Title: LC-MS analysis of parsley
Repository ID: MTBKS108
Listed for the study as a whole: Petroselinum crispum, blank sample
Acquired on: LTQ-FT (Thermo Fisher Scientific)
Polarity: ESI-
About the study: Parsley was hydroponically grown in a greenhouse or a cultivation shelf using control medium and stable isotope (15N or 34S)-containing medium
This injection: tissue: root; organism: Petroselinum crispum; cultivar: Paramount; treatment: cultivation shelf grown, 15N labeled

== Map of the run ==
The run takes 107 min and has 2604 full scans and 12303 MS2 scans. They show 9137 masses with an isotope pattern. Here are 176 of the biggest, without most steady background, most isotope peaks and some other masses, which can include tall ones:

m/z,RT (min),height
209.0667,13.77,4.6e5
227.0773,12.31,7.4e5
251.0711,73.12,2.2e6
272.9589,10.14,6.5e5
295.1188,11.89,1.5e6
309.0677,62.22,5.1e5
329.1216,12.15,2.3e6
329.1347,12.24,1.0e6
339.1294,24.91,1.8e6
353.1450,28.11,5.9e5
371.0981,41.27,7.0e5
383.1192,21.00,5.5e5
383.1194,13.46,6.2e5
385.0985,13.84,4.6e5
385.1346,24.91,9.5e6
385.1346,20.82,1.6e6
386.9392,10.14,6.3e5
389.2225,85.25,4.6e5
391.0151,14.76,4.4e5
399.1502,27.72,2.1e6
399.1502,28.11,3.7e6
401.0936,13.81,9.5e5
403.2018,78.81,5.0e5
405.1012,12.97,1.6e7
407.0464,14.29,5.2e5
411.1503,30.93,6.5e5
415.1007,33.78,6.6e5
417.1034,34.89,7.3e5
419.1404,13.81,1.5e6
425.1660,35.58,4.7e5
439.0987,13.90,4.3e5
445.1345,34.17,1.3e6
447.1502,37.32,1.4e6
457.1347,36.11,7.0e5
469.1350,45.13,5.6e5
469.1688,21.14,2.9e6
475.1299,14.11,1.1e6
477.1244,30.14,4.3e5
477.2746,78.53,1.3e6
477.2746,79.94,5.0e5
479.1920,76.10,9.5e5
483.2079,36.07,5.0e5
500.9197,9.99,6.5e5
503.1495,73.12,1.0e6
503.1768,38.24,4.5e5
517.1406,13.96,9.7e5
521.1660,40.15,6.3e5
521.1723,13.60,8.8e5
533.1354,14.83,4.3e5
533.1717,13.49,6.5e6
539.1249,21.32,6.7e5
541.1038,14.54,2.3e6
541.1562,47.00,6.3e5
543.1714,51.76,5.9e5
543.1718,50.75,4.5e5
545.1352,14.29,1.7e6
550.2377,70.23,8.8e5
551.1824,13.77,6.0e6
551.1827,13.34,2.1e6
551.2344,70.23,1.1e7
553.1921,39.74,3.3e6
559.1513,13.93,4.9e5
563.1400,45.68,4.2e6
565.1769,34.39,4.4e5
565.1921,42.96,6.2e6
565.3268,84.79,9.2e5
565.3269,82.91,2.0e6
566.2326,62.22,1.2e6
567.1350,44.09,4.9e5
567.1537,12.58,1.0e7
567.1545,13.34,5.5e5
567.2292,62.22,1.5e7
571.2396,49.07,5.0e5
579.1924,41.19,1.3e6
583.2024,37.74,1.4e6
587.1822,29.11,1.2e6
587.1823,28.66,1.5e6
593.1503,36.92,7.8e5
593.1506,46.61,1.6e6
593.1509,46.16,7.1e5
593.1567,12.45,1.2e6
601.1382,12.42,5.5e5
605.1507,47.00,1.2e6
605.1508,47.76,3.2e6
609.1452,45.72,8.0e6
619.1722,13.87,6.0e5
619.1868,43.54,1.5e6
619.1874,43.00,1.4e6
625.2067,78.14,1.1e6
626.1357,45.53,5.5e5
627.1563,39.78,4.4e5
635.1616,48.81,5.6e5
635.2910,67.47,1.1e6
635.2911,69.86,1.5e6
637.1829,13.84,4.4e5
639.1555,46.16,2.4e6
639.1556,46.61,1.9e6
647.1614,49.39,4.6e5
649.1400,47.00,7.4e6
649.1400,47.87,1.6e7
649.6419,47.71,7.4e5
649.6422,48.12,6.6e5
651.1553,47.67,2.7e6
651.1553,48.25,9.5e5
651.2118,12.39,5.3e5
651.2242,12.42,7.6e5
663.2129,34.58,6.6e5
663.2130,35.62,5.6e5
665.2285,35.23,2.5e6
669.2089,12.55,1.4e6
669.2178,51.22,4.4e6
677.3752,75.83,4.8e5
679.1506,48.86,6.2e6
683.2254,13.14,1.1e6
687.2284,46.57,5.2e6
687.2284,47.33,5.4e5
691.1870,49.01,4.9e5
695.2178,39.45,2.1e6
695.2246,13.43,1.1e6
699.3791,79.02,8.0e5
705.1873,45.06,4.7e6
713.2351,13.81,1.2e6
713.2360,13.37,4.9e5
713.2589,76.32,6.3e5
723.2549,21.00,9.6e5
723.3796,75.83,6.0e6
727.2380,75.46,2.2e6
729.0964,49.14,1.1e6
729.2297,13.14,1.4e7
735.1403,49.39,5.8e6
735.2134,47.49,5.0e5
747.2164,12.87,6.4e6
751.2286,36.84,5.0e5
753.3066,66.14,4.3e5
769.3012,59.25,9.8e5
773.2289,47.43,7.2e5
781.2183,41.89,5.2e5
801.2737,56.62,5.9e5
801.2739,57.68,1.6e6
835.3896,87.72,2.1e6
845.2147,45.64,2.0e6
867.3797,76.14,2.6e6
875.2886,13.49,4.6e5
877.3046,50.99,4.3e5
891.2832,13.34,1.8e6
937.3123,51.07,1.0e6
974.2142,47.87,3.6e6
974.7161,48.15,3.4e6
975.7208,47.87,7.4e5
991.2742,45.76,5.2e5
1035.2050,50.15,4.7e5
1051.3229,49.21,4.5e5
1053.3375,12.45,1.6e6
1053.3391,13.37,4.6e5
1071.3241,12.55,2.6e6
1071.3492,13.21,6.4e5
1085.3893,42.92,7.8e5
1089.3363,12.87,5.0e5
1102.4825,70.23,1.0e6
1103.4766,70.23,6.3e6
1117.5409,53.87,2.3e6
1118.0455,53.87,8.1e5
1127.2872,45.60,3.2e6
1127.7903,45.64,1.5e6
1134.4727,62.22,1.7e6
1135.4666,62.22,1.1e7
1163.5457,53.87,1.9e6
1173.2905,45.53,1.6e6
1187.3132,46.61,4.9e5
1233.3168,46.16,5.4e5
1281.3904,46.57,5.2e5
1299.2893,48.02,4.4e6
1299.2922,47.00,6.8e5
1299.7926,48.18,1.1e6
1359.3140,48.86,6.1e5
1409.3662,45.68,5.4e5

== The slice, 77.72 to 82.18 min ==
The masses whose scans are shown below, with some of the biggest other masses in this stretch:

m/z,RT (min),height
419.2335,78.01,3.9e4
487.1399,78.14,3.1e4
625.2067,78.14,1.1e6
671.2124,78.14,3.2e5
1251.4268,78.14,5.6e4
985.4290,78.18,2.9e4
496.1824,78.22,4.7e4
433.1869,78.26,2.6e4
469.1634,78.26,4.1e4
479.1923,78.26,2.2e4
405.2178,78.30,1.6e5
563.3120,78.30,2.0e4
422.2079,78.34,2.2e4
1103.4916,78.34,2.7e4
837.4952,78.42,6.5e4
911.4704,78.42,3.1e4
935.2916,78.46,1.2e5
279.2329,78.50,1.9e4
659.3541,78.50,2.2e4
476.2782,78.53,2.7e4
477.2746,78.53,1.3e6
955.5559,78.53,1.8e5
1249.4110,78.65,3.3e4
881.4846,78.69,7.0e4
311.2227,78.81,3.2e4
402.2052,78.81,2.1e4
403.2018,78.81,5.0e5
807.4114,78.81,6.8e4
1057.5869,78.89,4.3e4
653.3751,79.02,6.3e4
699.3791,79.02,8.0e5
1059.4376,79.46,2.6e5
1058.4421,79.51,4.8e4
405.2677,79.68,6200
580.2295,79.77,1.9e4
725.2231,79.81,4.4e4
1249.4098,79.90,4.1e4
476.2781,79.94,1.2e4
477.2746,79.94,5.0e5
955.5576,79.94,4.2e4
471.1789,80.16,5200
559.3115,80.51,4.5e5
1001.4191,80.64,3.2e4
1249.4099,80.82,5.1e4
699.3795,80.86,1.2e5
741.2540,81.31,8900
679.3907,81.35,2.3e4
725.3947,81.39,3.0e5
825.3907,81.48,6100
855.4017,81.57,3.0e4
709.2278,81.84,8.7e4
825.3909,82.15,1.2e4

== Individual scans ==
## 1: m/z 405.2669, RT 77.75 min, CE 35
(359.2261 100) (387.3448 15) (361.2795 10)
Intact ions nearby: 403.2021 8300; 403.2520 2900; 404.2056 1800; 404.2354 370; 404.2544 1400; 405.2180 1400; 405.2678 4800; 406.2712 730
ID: Neutral losses: C2H6O to 359.2261. Tentative formulas, best first: C21H41O5S- 0.10.

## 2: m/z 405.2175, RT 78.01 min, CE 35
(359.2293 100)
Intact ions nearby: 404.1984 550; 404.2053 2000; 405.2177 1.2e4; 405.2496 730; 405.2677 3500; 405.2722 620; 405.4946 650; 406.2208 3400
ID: Tentative formulas, best first: C17H33N4O5S- 0.13.

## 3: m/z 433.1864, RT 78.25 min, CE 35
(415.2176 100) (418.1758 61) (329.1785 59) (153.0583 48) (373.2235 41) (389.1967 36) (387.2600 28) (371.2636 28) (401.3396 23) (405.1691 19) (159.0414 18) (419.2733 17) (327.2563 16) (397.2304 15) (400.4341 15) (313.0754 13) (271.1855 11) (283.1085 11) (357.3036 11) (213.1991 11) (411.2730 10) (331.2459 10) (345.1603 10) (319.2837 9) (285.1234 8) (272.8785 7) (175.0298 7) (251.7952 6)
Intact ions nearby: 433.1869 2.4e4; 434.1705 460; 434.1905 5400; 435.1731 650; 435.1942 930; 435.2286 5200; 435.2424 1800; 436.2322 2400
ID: Neutral losses: CO2 to 389.1967. Tentative composition C23H29O8-. Much of the strong signal is not assigned to this ion.

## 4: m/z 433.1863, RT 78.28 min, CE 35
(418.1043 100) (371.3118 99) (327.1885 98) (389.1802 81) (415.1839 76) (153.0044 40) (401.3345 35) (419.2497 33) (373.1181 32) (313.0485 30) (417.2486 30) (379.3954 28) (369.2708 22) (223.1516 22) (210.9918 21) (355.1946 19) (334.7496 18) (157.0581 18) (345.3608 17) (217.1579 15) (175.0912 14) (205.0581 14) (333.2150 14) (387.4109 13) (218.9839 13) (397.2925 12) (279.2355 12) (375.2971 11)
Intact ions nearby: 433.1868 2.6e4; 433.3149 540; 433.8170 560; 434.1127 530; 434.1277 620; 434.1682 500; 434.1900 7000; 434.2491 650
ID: Tentative composition C23H29O8-. Much of the strong signal is not assigned to this ion.

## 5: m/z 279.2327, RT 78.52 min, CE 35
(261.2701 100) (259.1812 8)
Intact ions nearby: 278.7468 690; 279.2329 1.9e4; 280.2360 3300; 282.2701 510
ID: Tentative composition C18H31O2-. Much of the strong signal is not assigned to this ion.

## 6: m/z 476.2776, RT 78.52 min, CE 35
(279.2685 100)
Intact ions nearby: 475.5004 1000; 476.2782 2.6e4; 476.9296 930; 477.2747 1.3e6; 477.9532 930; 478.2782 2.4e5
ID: Probably LPE 18:2, C23H44NO7P, as [M-H]-. This scan alone may not settle the call.

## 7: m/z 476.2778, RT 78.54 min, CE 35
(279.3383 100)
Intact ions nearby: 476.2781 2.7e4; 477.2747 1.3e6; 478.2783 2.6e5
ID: Tentative composition C23H43NO7P-. This scan alone may not settle the call. Much of the strong signal is not assigned to this ion.

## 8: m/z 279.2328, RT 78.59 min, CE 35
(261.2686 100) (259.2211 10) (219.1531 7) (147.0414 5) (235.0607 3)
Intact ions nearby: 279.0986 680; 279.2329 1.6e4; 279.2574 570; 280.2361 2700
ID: Tentative composition C18H31O2-. Much of the strong signal is not assigned to this ion.

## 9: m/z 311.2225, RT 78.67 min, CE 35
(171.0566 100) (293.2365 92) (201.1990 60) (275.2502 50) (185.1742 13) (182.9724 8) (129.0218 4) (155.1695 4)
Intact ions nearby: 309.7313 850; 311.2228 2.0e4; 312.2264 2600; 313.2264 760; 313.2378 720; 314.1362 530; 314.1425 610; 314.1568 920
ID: Tentative composition C18H31O4-. Much of the strong signal is not assigned to this ion.

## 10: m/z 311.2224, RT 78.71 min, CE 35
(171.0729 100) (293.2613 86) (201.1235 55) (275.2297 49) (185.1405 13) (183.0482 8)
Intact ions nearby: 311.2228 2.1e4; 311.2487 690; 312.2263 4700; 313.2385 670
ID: Tentative composition C18H31O4-. This scan alone may not settle the call. Much of the strong signal is not assigned to this ion.

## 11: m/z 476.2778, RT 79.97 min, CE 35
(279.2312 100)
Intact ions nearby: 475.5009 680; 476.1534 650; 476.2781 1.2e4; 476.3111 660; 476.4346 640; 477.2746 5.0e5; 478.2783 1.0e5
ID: Tentative composition C23H43NO7P-. This scan alone may not settle the call.

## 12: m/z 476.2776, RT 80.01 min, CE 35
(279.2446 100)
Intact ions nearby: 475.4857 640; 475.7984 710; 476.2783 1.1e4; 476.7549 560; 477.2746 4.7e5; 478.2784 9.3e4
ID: Probably LPE 18:2, C23H44NO7P, as [M-H]-. This scan alone may not settle the call.

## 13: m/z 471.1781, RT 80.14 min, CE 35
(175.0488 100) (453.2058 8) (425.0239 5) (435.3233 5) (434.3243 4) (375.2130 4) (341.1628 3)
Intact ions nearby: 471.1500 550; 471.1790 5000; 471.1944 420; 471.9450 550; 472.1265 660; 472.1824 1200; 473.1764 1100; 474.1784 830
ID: Tentative formulas, best first: C25H31N2O3S2- 0.27.

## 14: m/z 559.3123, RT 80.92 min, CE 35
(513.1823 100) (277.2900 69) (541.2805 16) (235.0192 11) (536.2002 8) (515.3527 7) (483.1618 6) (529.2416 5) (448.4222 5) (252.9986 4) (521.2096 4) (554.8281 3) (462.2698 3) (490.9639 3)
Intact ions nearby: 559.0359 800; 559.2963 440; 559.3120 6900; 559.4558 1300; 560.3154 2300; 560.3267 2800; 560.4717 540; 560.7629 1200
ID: Tentative composition C28H47O11-. Much of the strong signal is not assigned to this ion.

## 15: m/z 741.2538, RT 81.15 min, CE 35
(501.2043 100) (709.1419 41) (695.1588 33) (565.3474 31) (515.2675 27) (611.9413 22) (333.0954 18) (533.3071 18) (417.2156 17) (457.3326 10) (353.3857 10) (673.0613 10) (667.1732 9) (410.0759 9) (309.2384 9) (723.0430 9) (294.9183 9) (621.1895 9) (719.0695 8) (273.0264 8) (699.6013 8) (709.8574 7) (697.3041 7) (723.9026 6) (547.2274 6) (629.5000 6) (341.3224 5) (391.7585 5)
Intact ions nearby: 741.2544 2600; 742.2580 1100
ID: Tentatively CN(CCCn1nnc2cc(CNCC(O)c3ccc(O)c4[nH]c(=O)ccc34)ccc21)C1CCC(OC(=O)C(O)(c2cccs2)c2cccs2)CC1 (C38H42N6O6S2, [M-H]-). This scan alone may not settle the call.
Structure candidates for C38H42N6O6S2 [M-H]-, most likely first: CN(CCCn1nnc2cc(CNCC(O)c3ccc(O)c4[nH]c(=O)ccc34)ccc21)C1CCC(OC(=O)C(O)(c2cccs2)c2cccs2)CC1: 68% | none of these: 32%

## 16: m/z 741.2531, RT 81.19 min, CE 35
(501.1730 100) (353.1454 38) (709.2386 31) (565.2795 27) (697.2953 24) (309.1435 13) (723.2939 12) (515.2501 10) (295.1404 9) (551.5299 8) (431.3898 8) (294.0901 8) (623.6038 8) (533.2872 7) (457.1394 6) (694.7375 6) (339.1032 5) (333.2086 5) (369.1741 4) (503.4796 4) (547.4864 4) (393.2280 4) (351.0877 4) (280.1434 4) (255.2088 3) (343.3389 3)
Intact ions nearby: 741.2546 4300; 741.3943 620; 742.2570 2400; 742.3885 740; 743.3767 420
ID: Tentatively CN(CCCn1nnc2cc(CNCC(O)c3ccc(O)c4[nH]c(=O)ccc34)ccc21)C1CCC(OC(=O)C(O)(c2cccs2)c2cccs2)CC1 (C38H42N6O6S2, [M-H]-). This scan alone may not settle the call.
Structure candidates for C38H42N6O6S2 [M-H]-, most likely first: CN(CCCn1nnc2cc(CNCC(O)c3ccc(O)c4[nH]c(=O)ccc34)ccc21)C1CCC(OC(=O)C(O)(c2cccs2)c2cccs2)CC1: 68% | none of these: 32%

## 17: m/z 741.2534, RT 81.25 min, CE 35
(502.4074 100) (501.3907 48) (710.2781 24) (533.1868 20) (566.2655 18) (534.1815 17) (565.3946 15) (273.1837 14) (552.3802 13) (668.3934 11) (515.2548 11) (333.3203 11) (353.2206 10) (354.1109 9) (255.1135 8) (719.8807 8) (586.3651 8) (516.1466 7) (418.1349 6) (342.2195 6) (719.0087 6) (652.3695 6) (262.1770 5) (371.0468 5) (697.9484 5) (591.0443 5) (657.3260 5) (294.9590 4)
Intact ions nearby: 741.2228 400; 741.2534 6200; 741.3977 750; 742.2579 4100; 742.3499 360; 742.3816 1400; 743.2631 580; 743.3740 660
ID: Tentative composition C38H41N6O6S2-. This scan alone may not settle the call. Much of the strong signal is not assigned to this ion.

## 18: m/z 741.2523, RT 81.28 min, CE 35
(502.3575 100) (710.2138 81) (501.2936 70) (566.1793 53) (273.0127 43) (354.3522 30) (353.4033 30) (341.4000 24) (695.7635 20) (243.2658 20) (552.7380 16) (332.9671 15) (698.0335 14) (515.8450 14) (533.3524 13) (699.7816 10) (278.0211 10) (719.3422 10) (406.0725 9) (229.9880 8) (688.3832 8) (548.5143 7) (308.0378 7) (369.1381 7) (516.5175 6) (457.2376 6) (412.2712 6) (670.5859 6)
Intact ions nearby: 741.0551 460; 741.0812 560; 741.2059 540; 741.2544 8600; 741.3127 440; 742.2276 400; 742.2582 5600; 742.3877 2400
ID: Tentative composition C38H41N6O6S2-. This scan alone may not settle the call.

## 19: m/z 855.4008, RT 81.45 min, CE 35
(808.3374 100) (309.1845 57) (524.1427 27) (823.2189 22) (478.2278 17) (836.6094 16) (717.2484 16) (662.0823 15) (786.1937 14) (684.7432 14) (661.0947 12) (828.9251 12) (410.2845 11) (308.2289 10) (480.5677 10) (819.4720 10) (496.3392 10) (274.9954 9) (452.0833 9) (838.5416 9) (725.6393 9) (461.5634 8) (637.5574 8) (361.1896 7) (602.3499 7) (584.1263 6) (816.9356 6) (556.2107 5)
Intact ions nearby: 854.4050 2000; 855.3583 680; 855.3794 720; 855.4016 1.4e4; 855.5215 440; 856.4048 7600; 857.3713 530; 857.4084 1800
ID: Tentative composition C42H63O18-. Much of the strong signal is not assigned to this ion.

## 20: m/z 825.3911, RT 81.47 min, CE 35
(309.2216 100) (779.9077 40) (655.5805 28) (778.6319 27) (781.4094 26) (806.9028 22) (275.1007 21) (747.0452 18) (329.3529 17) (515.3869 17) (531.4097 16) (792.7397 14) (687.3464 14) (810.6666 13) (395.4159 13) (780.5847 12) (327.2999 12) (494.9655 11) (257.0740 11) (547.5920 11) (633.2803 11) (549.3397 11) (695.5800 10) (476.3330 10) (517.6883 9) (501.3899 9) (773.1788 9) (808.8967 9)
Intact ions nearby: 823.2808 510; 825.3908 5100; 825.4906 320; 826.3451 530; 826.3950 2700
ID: Tentative composition C41H61O17-. Much of the strong signal is not assigned to this ion.

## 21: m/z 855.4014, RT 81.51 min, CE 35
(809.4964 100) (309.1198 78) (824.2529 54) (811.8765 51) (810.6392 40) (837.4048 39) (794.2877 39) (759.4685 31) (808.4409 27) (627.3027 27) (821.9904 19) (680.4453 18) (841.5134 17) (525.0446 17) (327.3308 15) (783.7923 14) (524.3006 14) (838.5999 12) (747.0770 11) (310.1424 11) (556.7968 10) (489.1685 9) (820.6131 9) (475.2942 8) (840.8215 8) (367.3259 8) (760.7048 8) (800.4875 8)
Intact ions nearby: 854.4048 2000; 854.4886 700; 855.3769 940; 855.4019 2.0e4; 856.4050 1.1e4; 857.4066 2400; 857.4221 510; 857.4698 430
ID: Tentative composition C42H63O18-. Much of the strong signal is not assigned to this ion.

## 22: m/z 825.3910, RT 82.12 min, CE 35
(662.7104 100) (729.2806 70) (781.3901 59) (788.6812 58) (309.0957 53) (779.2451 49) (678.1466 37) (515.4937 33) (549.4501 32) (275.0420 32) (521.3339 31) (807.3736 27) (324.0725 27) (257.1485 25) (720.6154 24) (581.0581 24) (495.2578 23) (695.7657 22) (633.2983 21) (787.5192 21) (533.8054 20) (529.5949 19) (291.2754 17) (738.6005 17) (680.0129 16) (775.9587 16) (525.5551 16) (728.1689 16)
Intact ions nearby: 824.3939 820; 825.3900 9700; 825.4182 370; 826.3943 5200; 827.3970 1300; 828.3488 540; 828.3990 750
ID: Tentative composition C41H61O17-. Much of the strong signal is not assigned to this ion.

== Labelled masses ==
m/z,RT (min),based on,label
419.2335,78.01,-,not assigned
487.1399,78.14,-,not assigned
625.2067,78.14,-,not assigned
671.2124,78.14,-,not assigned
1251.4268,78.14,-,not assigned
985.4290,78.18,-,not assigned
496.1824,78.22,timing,probably [M+NO3]- of the molecule that gives 433.1869 (tentatively C23H30O8)
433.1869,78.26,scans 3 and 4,"tentatively C23H29O8- (the spectrum may be mixed), which with 479.1923, 469.1634 and 496.1824 fits [M-H]- of C23H30O8"
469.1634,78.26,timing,probably [M+Cl]- of the molecule that gives 433.1869 (tentatively C23H30O8)
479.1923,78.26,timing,probably [M+HCOO]- of the molecule that gives 433.1869 (tentatively C23H30O8)
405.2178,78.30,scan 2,not assigned
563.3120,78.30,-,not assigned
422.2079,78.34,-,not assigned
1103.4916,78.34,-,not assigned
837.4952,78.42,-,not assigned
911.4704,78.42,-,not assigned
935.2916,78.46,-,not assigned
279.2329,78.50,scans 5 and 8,tentatively C18H31O2- (the spectrum may be mixed)
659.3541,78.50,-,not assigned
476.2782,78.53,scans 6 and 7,"likely LPE 18:2, C23H44NO7P [M-H]-"
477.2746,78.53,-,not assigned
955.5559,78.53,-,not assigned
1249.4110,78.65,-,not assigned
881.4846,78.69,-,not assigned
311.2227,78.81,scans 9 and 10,tentatively C18H31O4- (the spectrum may be mixed)
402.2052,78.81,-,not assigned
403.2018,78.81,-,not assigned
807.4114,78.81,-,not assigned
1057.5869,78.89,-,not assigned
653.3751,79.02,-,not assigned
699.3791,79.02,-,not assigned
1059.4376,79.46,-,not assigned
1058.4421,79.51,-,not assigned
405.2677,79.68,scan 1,not assigned
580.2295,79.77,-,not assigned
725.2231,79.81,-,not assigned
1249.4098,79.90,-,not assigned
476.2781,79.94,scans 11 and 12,"likely LPE 18:2, C23H44NO7P [M-H]-"
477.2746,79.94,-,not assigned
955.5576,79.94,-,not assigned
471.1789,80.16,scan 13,not assigned
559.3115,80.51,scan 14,tentatively C28H47O11- (the spectrum may be mixed)
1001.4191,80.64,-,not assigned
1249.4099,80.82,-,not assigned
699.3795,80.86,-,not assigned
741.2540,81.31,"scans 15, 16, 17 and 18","tentatively CN(CCCn1nnc2cc(CNCC(O)c3ccc(O)c4[nH]c(=O)ccc34)ccc21)C1CCC(OC(=O)C(O)(c2cccs2)c2cccs2)CC1, C38H42N6O6S2 [M-H]-"
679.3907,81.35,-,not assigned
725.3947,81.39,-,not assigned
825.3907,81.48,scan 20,tentatively C41H61O17- (the spectrum may be mixed)
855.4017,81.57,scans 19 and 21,tentatively C42H63O18- (the spectrum may be mixed)
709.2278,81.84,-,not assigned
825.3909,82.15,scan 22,tentatively C41H61O17- (the spectrum may be mixed)

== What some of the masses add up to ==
- At 78.26 min, 4 masses probably come from one molecule, C23H30O8: 433.1869 [M-H]-, 479.1923 [M+HCOO]-, 469.1634 [M+Cl]- and 496.1824 [M+NO3]-.